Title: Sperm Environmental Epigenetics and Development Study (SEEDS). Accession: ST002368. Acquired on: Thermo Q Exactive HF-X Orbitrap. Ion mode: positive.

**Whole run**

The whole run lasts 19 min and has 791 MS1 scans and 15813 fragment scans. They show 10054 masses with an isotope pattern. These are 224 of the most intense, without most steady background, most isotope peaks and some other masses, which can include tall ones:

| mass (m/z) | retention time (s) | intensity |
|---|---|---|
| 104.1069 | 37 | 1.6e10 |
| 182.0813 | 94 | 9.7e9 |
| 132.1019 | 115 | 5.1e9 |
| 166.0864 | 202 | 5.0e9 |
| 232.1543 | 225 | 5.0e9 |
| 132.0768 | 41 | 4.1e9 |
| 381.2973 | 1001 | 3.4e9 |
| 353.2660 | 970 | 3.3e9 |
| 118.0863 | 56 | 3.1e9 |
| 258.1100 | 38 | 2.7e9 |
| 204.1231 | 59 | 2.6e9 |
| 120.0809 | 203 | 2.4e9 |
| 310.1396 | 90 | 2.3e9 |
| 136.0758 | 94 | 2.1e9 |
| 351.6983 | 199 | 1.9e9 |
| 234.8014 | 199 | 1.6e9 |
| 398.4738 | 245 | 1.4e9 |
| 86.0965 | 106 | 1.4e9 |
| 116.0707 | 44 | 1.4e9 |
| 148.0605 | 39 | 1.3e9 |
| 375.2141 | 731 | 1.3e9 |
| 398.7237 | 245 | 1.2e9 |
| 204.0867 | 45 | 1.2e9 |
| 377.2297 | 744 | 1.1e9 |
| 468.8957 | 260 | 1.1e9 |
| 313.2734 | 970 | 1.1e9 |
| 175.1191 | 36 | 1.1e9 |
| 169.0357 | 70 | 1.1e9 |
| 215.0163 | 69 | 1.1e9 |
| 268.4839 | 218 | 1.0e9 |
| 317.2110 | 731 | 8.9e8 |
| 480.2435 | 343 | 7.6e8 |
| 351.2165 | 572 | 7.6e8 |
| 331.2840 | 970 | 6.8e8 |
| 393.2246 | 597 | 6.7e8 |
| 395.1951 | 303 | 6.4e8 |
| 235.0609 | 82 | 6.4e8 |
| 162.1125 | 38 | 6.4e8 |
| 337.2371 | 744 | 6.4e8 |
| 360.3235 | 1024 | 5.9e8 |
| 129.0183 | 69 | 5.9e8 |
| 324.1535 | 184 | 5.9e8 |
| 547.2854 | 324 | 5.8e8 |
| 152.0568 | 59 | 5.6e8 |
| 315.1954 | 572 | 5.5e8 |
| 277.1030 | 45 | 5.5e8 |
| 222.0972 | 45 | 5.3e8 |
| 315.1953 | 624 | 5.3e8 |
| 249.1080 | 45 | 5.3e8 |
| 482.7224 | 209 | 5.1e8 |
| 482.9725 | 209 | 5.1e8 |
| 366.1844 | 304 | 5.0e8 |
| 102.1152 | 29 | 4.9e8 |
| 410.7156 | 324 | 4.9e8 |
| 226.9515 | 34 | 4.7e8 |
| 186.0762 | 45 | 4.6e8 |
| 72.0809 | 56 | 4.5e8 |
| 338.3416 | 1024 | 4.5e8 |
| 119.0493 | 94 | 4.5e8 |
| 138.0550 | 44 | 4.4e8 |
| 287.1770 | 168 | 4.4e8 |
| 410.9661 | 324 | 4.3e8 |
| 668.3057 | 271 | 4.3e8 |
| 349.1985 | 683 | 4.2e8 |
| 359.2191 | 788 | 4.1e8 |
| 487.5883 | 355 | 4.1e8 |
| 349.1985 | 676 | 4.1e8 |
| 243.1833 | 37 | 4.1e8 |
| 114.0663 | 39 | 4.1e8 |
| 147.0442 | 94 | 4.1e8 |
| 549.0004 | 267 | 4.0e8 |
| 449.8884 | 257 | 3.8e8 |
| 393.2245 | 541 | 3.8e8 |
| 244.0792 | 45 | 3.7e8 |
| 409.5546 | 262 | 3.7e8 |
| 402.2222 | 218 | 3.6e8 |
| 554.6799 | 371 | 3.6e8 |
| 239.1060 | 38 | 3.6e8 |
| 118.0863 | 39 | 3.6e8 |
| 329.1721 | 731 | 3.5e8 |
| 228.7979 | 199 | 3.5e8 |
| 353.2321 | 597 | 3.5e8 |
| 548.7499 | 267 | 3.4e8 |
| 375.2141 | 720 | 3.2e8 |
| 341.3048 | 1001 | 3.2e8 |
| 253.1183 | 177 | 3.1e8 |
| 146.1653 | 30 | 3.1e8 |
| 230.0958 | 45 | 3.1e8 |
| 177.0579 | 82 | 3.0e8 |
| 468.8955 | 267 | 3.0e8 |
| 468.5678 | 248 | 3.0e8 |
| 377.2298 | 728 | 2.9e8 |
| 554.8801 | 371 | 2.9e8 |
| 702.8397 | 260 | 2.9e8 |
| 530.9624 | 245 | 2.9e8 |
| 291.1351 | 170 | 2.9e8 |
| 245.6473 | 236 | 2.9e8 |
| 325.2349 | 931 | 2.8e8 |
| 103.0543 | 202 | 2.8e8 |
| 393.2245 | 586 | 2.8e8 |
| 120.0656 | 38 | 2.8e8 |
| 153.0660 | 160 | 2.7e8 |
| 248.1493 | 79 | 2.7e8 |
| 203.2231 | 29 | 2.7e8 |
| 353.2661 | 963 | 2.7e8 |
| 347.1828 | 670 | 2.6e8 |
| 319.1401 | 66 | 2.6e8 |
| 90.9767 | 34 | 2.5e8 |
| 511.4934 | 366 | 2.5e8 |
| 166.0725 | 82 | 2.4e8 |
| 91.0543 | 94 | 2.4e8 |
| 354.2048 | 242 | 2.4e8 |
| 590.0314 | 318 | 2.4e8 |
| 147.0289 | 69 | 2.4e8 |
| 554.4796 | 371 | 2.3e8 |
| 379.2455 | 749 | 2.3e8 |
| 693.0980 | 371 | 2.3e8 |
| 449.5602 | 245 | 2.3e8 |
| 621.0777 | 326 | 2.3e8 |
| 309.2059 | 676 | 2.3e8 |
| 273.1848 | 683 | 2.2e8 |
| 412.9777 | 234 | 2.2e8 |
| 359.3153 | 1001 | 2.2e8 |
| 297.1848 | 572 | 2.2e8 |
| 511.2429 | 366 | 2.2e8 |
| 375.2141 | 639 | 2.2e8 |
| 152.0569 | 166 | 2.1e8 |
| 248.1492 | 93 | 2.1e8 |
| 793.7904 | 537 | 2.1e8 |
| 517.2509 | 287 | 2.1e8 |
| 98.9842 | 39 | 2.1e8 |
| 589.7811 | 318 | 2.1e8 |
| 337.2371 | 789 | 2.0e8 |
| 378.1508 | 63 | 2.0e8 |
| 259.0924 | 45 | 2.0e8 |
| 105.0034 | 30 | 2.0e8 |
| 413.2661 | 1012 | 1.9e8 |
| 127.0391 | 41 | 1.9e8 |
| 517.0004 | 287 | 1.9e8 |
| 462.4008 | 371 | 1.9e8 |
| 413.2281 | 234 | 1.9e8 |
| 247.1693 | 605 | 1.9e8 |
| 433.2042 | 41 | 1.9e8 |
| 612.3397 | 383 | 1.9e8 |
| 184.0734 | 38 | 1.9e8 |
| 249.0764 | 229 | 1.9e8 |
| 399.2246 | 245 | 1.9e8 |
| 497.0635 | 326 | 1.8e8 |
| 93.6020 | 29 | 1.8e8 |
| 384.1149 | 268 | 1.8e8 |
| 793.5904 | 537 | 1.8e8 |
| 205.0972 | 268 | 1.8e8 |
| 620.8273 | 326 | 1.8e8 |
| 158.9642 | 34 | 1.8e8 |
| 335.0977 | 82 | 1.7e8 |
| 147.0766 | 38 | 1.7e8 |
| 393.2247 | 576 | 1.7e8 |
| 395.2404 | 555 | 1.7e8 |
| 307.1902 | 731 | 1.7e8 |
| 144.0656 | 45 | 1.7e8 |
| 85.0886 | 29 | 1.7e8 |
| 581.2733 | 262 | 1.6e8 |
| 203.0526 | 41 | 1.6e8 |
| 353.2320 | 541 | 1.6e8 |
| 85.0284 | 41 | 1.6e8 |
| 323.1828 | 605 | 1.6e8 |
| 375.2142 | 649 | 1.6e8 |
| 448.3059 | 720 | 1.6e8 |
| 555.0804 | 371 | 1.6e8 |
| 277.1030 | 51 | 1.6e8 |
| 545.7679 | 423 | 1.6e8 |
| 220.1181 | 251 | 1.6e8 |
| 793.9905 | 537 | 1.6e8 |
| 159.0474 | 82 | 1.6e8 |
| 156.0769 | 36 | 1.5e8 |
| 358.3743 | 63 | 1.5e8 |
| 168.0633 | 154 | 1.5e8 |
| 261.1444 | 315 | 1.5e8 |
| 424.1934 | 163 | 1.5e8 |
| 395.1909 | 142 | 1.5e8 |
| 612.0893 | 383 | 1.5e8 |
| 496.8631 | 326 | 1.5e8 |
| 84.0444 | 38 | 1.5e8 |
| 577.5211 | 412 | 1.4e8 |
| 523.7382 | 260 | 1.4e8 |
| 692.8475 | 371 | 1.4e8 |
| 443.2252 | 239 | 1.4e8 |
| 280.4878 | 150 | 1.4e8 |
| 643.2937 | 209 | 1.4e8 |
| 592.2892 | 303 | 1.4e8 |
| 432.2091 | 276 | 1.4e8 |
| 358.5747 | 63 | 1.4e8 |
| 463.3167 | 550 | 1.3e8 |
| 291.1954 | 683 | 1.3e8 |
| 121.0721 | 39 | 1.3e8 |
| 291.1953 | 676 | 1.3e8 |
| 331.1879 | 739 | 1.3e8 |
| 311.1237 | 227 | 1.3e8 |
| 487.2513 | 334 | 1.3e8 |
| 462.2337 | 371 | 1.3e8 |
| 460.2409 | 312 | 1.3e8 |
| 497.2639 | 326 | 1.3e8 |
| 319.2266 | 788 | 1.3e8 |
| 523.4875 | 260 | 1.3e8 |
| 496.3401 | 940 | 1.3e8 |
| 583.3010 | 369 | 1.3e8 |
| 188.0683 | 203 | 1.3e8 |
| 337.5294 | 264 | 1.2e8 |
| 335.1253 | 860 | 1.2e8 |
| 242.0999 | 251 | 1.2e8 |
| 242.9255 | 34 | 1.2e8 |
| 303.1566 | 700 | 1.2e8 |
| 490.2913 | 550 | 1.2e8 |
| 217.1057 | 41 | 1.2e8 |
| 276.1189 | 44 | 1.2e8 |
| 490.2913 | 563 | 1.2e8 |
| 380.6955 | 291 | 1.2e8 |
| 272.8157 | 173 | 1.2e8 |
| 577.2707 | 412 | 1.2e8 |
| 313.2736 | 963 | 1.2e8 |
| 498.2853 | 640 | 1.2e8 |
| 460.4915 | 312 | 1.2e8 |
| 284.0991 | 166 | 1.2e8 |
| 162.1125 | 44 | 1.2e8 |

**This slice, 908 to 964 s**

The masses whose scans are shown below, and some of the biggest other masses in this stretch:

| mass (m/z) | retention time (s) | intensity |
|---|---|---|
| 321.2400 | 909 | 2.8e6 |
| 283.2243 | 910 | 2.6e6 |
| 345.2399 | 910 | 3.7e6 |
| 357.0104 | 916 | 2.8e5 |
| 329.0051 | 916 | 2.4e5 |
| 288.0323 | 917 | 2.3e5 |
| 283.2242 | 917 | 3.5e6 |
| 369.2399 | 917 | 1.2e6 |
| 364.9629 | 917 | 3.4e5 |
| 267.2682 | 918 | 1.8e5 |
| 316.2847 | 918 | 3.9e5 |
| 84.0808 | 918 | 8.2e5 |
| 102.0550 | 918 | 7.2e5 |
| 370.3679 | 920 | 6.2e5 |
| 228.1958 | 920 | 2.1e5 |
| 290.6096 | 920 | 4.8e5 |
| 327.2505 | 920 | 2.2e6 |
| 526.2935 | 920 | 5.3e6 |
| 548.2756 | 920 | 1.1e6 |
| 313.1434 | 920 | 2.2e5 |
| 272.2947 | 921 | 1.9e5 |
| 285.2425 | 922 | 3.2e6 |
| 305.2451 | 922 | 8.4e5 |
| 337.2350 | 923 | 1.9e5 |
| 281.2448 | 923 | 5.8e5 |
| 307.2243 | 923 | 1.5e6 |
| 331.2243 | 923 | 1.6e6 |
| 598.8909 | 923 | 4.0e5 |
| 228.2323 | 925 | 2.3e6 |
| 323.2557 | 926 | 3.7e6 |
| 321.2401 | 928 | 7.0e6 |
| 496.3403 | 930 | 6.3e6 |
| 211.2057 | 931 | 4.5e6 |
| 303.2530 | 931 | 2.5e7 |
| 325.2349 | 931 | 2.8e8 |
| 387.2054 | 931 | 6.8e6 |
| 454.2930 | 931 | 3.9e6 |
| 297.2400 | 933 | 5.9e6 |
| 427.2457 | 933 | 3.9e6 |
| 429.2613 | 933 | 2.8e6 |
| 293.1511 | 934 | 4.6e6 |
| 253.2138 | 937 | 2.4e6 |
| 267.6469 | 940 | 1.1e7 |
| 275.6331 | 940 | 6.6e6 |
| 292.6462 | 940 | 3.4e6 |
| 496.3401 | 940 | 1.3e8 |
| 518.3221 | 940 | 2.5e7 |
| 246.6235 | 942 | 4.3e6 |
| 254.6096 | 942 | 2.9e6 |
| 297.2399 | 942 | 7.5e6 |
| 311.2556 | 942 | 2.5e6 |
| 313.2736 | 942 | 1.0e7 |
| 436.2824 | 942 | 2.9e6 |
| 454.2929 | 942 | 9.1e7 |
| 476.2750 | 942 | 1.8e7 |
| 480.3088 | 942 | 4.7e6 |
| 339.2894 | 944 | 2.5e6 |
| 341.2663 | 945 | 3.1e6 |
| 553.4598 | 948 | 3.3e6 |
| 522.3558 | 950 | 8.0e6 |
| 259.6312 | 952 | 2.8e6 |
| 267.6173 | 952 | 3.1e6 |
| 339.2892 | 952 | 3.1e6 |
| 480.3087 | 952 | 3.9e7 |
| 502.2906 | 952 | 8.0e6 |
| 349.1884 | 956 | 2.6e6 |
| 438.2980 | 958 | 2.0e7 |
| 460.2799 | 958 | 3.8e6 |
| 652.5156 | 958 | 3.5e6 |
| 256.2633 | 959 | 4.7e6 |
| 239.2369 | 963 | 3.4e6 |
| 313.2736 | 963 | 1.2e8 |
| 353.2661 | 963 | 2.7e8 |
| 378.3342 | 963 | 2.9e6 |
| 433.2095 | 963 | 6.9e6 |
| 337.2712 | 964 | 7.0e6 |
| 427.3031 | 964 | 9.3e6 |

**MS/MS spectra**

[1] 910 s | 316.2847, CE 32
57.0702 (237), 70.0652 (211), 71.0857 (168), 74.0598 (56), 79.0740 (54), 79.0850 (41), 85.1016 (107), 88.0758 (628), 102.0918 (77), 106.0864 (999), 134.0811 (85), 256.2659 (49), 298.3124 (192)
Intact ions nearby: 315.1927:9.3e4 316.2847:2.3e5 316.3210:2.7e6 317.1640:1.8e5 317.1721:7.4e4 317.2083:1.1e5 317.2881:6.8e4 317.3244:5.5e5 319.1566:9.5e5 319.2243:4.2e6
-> Peaks explained: 106.0864 C4H12NO2+, 88.0758 C4H10NO+. Ion C18H38NO3+, likely [M+H]+ of C18H37NO3; structure open. The spectrum may be mixed.
Ranked candidates for C18H37NO3 [M+H]+: 0.25 N,N-bis(2-hydroxyethyl)tetradecanamide, CCCCCCCCCCCCCC(=O)N(CCO)CCO | 0.75 something else

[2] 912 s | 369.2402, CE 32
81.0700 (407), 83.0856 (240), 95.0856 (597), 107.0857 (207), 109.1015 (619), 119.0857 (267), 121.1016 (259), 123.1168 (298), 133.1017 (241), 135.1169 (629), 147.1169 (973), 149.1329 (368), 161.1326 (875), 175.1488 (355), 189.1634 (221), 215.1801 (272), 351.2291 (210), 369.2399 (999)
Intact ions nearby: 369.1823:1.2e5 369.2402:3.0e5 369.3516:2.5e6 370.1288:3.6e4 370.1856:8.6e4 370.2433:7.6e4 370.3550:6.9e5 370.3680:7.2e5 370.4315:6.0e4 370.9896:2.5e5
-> Assigned product ions: 161.1326 C12H17+, 147.1169 C11H15+, 135.1169 C10H15+, 109.1015 C8H13+, 95.0856 C7H11+, 81.0700 C6H9+. Ion C22H34NaO3+, likely [M+Na]+ of C22H34O3; structure open. Class: Steroids and steroid derivatives.
Ranked candidates for C22H34O3 [M+Na]+: 0.12 3Beta-Hydroxy-23,24-Bisnorchol-5-Enic Acid, CC(C(=O)O)C1CCC2C3CC=C4CC(O)CCC4(C)C3CCC12C | 0.07 Androstanolone propionate, CCC(=O)OC1CCC2C3CCC4CC(=O)CCC4(C)C3CCC12C | 0.05 COC(=O)CC1CCC2C3CC=C4CC(O)CCC4(C)C3CCC12C | 0.76 something else

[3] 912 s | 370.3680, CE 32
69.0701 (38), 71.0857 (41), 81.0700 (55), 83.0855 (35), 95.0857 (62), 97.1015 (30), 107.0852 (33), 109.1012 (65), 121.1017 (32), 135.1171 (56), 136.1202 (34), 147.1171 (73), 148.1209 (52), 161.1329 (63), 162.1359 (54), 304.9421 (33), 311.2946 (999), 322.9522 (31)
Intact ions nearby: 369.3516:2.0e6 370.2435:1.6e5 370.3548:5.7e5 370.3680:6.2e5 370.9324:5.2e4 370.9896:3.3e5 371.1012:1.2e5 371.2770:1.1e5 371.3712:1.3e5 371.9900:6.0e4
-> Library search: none. Ranked ion formulas (unconfirmed): C23H48NO2+, score 0.81. The first would be C23H47NO2 as [M+H]+. If C23H48NO2+: fragment formulas: 311.2946 C20H39O2+, 161.1329 C12H17+, 147.1171 C11H15+, 135.1171 C10H15+, 109.1012 C8H13+, 95.0857 C7H11+. Mass differences fit C3H9N to 311.2946. The spectrum may be mixed.

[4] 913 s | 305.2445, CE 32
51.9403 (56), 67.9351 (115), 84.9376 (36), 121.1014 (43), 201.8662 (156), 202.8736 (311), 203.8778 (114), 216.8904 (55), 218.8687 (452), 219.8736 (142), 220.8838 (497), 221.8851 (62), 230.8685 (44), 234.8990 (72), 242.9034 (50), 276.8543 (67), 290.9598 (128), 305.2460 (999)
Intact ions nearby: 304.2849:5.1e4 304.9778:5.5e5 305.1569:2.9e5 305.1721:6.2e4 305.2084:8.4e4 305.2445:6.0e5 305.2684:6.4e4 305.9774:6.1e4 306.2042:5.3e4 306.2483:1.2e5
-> Ion formula C18H34NaO2+; adduct and structure open. This ion alone may not settle the call. The spectrum may be mixed.

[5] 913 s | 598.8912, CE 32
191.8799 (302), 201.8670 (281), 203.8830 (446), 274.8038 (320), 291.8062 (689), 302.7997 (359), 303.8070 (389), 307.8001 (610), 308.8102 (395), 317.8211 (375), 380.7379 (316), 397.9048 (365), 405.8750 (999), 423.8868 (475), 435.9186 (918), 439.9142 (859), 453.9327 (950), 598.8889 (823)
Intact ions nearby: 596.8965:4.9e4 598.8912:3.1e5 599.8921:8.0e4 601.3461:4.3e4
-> Reads as inorganic or metal-containing ion.

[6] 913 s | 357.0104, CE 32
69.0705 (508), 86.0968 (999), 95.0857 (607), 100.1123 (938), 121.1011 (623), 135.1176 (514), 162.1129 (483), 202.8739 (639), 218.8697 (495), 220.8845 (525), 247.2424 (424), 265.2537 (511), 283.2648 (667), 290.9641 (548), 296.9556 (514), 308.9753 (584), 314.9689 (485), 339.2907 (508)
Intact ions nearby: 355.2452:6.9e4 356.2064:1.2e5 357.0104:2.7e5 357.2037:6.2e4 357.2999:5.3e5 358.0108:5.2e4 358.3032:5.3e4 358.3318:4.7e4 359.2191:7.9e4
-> Reads as inorganic or metal-containing ion. This scan alone may not settle the call. The spectrum may be mixed.

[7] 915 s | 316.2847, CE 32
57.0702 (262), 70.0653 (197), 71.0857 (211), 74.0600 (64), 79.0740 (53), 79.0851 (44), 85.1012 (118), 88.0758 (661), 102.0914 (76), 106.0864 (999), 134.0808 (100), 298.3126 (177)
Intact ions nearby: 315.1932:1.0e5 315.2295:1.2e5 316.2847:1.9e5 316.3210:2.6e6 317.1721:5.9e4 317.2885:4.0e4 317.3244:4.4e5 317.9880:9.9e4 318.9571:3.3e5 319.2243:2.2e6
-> Assigned ions: 106.0864 C4H12NO2+, 88.0758 C4H10NO+, 71.0857 C5H11+, 57.0702 C4H9+. Ion formula C18H38NO3+; adduct and structure open.
Ranked candidates for C18H37NO3 [M+H]+: 0.25 N,N-bis(2-hydroxyethyl)tetradecanamide, CCCCCCCCCCCCCC(=O)N(CCO)CCO | 0.75 something else

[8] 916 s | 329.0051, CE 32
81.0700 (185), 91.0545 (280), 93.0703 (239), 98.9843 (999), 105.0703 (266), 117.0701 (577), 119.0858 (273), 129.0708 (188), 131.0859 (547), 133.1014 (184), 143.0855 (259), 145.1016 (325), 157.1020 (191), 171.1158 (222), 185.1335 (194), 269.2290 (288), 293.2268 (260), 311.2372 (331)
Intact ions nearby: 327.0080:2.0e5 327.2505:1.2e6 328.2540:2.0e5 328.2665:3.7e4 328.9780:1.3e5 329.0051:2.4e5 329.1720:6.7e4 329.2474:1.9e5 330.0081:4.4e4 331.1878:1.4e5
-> Ion formula probably C9H19Cl3O4P+. What was isolated is the M+2 isotope of that ion. The spectrum may be mixed.

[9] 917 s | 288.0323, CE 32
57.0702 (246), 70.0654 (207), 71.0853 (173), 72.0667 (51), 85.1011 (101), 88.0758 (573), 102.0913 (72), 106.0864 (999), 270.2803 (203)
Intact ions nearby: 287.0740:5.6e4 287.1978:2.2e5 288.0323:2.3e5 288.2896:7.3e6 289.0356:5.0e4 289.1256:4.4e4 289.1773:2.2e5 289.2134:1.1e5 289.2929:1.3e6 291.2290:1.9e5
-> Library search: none. No confident formula. Small ions: 85.1011 C6H13+, 71.0853 C5H11+, 70.0654 C4H8N+, 57.0702 C4H9+. Commonly read as 70.0654 (proline immonium), though other structures fit. The spectrum may be mixed.

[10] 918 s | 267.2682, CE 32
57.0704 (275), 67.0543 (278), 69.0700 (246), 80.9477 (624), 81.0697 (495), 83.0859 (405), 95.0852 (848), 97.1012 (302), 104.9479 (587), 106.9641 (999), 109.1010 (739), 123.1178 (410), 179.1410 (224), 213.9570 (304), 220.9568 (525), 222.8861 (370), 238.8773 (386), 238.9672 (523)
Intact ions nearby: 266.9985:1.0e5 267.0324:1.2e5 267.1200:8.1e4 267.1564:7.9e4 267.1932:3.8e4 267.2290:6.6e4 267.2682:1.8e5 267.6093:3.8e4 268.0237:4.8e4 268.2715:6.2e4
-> Fragment formulas: 123.1178 C9H15+, 109.1010 C8H13+, 95.0852 C7H11+, 81.0697 C6H9+. Ion formula probably C18H35O+. Much of the strong signal is not assigned to this ion. The spectrum may be mixed.

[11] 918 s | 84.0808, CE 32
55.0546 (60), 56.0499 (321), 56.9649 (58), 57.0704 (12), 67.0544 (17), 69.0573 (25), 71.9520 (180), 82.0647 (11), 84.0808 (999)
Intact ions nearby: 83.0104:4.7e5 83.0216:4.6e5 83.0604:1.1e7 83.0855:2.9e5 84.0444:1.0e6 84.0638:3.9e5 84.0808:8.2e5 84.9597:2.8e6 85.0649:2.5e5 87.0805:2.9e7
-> Fragments: 56.0499 C3H6N+, 55.0546 C4H7+. Ion formula C5H10N+; adduct and structure open.
Ranked candidates: 0.19 Prolinol, OCC1CCCN1 as [M+H-H2O]+ | 0.10 piperidin-3-ol, OC1CCCNC1 as [M+H-H2O]+ | 0.05 Tetrahydropyridine, C1=CNCCC1 as [M+H]+ | 0.66 something else

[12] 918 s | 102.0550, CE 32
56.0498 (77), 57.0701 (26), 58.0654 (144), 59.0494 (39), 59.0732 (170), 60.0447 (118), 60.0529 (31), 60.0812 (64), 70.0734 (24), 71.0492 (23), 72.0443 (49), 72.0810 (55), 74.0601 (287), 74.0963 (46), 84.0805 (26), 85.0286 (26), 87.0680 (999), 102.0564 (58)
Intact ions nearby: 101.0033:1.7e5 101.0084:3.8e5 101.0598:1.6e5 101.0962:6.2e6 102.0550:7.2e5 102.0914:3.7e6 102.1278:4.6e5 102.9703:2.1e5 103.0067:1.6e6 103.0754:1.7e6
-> Ion formula C4H8NO2+; adduct and structure open. This scan alone may not settle the call. The spectrum may be mixed.

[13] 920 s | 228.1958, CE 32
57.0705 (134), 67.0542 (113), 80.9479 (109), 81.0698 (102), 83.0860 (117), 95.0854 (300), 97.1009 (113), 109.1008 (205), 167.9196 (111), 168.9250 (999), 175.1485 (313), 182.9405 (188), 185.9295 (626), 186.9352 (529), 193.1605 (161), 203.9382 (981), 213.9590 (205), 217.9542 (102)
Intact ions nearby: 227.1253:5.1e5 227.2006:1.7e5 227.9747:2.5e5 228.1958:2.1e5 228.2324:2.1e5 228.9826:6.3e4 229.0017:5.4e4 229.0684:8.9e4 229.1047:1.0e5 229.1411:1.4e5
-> Peaks explained: 175.1485 C13H19+, 109.1008 C8H13+, 95.0854 C7H11+. Ion formula probably C13H26NO2+. The spectrum may be mixed.

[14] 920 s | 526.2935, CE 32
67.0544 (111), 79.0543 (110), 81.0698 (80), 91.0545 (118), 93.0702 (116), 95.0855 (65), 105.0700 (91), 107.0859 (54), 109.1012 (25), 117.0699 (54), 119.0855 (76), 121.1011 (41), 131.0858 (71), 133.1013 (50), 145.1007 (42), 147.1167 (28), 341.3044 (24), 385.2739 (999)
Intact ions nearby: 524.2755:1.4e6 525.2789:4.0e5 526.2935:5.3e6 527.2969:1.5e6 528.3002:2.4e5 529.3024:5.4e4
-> Assigned ions: 385.2739 C25H37O3+, 93.0702 C7H9+, 91.0545 C7H7+, 67.0544 C5H7+. lysophosphatidylethanolamine; LPE 22:6; C27H44NO7P; [M+H]+. The chain is known only by its carbons and double bonds.

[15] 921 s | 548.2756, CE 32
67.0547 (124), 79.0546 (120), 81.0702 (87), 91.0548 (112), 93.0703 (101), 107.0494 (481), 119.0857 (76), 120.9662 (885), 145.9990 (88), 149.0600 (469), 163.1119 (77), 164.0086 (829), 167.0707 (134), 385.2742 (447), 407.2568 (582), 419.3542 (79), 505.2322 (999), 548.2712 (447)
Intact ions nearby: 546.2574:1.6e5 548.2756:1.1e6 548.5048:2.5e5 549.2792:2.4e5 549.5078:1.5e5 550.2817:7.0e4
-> Elutes with scan 14, and together they fit one molecule, C27H44NO7P, as [M+H]+ there and [M+Na]+ here. Fragments: 505.2322 C25H39NaO7P+, 164.0086 C2H8NNaO4P+, 107.0494 C7H7O+. Tentatively the lipid LPE 22:6 (C27H44NO7P, [M+Na]+).

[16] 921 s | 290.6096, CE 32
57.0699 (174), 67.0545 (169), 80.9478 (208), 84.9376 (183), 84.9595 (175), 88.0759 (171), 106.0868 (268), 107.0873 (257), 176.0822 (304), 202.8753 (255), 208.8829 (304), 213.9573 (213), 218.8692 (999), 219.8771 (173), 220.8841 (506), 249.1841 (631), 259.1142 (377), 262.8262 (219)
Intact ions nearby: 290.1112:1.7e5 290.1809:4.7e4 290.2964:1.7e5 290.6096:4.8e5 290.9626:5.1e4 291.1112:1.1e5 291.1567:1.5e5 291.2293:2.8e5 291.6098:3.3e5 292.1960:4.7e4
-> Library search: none. No confident formula. Small ions: 88.0759 C4H10NO+, 67.0545 C5H7+, 57.0699 C4H9+. The spectrum may be mixed.

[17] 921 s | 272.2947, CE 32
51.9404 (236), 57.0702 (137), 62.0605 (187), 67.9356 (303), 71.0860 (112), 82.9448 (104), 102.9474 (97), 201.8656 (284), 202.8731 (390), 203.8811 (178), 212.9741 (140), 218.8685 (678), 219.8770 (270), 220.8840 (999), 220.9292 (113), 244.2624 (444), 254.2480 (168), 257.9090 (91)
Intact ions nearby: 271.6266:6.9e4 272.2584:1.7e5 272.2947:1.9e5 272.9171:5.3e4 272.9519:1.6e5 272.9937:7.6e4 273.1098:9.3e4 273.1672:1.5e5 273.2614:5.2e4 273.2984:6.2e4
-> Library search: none. No confident formula. Mass differences fit C2H4 to 244.2624. Small ions: 71.0860 C5H11+, 62.0605 C2H8NO+, 57.0702 C4H9+. The spectrum may be mixed.

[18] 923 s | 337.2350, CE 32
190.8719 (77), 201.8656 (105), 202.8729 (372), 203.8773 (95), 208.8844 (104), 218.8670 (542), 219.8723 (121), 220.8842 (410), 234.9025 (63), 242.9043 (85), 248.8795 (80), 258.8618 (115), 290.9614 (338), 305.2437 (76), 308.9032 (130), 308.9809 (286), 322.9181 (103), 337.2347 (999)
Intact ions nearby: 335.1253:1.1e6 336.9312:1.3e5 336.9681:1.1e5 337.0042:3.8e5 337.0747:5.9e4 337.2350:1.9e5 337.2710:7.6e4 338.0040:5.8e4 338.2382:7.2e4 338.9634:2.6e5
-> Ion formula probably C18H34NaO4+. This ion alone may not settle the call. Much of the strong signal is not assigned to this ion. The spectrum may be mixed.

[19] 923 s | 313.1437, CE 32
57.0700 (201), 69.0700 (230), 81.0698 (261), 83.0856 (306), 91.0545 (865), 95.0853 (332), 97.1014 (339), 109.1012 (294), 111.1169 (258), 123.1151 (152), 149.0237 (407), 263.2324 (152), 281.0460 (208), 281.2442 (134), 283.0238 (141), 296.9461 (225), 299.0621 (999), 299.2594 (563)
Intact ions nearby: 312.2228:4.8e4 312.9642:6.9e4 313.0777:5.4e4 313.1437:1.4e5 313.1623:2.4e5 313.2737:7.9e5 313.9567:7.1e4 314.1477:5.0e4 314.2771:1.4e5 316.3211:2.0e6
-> Fragments: 149.0237 C8H5O3+, 97.1014 C7H13+, 91.0545 C7H7+. Ion C19H21O4+, likely [M+H]+ of C19H20O4; structure open. The spectrum may be mixed.

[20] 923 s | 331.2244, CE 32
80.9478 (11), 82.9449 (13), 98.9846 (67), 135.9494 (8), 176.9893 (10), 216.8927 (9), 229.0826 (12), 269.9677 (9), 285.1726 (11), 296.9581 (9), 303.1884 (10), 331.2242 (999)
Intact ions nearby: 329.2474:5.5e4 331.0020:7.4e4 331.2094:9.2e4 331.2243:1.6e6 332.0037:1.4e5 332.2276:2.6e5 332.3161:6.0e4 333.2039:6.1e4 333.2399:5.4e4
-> Ion formula C19H32NaO3+; adduct and structure open. This ion alone may not settle the call.

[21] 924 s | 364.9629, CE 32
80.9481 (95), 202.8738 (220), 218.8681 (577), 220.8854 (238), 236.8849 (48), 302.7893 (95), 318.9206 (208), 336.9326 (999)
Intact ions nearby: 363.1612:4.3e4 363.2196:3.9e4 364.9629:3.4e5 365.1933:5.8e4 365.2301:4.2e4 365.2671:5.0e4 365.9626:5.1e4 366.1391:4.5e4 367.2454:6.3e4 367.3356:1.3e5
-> Reads as inorganic or metal-containing ion.

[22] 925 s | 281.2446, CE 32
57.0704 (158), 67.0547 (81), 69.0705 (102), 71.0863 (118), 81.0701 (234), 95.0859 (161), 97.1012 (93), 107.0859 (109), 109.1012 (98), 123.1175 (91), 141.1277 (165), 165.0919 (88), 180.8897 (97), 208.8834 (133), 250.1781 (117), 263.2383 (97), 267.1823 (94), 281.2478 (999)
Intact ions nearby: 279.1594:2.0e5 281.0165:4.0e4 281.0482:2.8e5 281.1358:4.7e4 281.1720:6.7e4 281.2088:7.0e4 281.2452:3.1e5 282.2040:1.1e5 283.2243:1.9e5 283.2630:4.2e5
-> The ion at 141.1277 would be the monomer if this is a proton-bound dimer. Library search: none. No confident formula. Small ions: 81.0701 C6H9+, 69.0705 C5H9+, 67.0547 C5H7+, 57.0704 C4H9+. The spectrum may be mixed.

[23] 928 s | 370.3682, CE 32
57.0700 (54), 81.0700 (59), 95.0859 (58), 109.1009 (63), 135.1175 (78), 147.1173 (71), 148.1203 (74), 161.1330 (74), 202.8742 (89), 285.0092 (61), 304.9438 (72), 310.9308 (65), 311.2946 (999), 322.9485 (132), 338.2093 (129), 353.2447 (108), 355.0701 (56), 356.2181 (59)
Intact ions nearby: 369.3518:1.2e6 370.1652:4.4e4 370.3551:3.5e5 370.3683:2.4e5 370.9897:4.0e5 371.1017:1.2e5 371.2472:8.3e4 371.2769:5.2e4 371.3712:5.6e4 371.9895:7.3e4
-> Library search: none. Ranked ion formulas (unconfirmed): C23H48NO2+, score 0.67. The first would be C23H47NO2 as [M+H]+. If C23H48NO2+: assigned product ions: 311.2946 C20H39O2+, 135.1175 C10H15+. Mass differences fit C3H9N to 311.2946. The spectrum may be mixed.

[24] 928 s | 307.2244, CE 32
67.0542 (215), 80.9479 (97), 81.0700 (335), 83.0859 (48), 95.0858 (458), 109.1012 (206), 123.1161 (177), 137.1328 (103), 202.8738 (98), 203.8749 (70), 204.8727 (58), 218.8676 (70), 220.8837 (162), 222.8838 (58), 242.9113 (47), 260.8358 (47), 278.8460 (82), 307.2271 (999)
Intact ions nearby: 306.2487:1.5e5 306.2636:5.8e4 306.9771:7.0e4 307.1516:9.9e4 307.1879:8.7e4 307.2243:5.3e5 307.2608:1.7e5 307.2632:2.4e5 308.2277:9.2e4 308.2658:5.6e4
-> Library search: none. No confident formula. Small ions: 137.1328 C10H17+, 109.1012 C8H13+, 95.0858 C7H11+, 81.0700 C6H9+, 67.0542 C5H7+. The spectrum may be mixed.

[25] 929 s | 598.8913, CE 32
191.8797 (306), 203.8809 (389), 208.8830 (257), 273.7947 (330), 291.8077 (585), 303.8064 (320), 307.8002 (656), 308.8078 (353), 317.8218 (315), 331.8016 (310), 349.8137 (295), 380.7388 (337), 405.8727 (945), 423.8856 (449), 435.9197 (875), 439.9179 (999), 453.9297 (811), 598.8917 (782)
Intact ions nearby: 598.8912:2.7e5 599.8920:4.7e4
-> Reads as inorganic or metal-containing ion.

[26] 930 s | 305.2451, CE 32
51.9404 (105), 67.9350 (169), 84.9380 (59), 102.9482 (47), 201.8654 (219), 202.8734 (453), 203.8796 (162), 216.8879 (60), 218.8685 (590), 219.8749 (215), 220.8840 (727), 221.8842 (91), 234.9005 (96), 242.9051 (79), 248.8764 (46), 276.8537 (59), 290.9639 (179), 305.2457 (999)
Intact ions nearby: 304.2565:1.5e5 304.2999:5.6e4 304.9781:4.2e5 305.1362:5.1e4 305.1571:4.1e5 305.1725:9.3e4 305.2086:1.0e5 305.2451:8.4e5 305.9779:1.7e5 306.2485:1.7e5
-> Ion formula C18H34NaO2+; adduct and structure open. This ion alone may not settle the call. Much of the strong signal is not assigned to this ion. The spectrum may be mixed.

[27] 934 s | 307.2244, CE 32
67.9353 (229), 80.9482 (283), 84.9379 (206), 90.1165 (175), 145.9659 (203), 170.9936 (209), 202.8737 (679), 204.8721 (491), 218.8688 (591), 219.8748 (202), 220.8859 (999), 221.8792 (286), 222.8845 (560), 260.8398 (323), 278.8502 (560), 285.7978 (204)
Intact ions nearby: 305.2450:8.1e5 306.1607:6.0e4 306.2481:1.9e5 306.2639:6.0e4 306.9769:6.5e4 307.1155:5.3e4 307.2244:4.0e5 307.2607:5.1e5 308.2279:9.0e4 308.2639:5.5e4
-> Ion formula C17H32NaO3+; adduct and structure open. This ion alone may not settle the call. The spectrum may be mixed.

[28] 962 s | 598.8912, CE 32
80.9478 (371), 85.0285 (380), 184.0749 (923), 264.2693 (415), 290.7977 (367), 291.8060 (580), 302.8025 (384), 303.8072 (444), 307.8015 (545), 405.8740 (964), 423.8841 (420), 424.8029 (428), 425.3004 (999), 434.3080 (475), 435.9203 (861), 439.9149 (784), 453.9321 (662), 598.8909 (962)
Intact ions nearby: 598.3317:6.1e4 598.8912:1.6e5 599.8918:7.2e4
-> Reads as inorganic or metal-containing ion.

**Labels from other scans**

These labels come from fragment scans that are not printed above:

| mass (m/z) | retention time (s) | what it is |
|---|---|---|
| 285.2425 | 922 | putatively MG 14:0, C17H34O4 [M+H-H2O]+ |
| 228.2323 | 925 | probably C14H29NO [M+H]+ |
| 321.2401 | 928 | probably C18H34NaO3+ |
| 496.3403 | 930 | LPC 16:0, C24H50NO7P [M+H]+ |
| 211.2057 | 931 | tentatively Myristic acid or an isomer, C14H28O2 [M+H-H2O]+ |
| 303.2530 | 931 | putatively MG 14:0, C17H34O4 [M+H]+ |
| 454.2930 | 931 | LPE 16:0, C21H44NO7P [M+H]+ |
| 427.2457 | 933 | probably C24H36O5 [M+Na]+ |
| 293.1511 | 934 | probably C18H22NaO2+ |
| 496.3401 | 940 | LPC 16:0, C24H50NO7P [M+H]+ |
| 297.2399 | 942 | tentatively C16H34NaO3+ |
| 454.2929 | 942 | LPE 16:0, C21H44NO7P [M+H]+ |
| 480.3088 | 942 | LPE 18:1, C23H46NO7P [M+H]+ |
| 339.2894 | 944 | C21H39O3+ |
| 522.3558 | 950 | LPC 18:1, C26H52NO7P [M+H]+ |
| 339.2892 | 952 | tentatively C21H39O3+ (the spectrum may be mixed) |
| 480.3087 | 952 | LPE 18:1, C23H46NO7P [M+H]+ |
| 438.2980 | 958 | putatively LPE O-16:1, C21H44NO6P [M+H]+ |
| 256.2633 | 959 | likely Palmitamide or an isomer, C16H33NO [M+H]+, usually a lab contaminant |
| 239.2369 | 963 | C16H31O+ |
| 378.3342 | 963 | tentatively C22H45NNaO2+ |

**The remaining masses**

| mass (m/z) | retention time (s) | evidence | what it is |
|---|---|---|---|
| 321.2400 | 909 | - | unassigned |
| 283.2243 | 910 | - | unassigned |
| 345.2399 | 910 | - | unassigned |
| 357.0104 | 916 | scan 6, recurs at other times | probably an inorganic or metal-containing ion (perhaps background, or a peak's tail) |
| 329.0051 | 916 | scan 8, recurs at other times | perhaps an isotope peak of C9H19Cl3O4P+ (perhaps background, or a peak's tail) |
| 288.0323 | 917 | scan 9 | unassigned |
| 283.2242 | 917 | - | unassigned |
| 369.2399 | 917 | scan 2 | probably C22H34O3 [M+Na]+ |
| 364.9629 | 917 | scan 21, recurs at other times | probably an inorganic or metal-containing ion (perhaps background, or a peak's tail) |
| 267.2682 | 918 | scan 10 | tentatively C18H35O+ (the spectrum may be mixed) |
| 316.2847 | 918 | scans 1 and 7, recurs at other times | probably C18H37NO3 [M+H]+ (the spectrum may be mixed) (perhaps background, or a peak's tail) |
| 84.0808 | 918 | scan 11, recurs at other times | C5H10N+ (perhaps background, or a peak's tail) |
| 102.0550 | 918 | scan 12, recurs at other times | probably C4H8NO2+ (the spectrum may be mixed) (perhaps background, or a peak's tail) |
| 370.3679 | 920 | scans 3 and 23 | unassigned |
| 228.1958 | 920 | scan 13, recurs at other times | tentatively C13H26NO2+ (the spectrum may be mixed) (perhaps background, or a peak's tail) |
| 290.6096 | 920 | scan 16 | unassigned |
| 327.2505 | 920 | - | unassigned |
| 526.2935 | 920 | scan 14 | LPE 22:6, C27H44NO7P [M+H]+ |
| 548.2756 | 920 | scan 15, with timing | probably [M+Na]+ of the molecule that gives 526.2935 (LPE 22:6) |
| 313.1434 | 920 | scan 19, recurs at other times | probably C19H20O4 [M+H]+ (the spectrum may be mixed) (perhaps background, or a peak's tail) |
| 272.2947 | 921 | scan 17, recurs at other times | unassigned (perhaps background, or a peak's tail) |
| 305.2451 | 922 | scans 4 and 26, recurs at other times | probably C18H34NaO2+ (the spectrum may be mixed) (perhaps background, or a peak's tail) |
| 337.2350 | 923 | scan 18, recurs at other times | tentatively C18H34NaO4+ (the spectrum may be mixed) (perhaps background, or a peak's tail) |
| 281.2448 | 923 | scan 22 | unassigned |
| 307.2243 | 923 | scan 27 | probably C17H32NaO3+ (the spectrum may be mixed) |
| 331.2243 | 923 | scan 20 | probably C19H32NaO3+ |
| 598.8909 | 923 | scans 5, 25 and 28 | probably an inorganic or metal-containing ion |
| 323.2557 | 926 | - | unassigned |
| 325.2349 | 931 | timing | probably [M+Na]+ of the molecule that gives 303.2530 (putatively MG 14:0) |
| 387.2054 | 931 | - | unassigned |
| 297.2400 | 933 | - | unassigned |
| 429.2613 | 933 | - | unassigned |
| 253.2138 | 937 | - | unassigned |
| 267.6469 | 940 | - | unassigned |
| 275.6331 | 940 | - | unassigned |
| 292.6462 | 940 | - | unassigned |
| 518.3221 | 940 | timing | probably [M+Na]+ of the molecule that gives 496.3401 (LPC 16:0) |
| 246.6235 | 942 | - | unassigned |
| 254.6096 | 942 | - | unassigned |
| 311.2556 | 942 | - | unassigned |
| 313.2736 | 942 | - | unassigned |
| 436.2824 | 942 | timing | probably [M+H-H2O]+ of the molecule that gives 454.2929 (LPE 16:0) |
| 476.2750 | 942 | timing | probably [M+Na]+ of the molecule that gives 454.2929 (LPE 16:0) |
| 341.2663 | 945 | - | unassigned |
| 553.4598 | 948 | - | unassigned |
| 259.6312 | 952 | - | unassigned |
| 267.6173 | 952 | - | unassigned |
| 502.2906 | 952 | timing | probably [M+Na]+ of the molecule that gives 480.3087 (LPE 18:1) |
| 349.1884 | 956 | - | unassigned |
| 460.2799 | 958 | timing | probably [M+Na]+ of the molecule that gives 438.2980 (putatively LPE O-16:1) |
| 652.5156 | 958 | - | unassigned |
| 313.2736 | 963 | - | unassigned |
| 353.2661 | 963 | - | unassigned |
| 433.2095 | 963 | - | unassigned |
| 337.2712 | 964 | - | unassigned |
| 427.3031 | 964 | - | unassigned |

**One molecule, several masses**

- At 920 s, 2 masses probably come from one molecule, LPE 22:6 (C27H44NO7P): 526.2935 [M+H]+ and 548.2756 [M+Na]+.
- At 931 s, 2 masses probably come from one molecule, putatively MG 14:0 (C17H34O4): 303.2530 [M+H]+ and 325.2349 [M+Na]+.
- At 940 s, 2 masses probably come from one molecule, LPC 16:0 (C24H50NO7P): 496.3401 [M+H]+ and 518.3221 [M+Na]+.
- At 942 s, 3 masses probably come from one molecule, LPE 16:0 (C21H44NO7P): 454.2929 [M+H]+, 476.2750 [M+Na]+ and 436.2824 [M+H-H2O]+.
- At 952 s, 2 masses probably come from one molecule, LPE 18:1 (C23H46NO7P): 480.3087 [M+H]+ and 502.2906 [M+Na]+.
- At 958 s, 2 masses probably come from one molecule, putatively LPE O-16:1 (C21H44NO6P): 438.2980 [M+H]+ and 460.2799 [M+Na]+.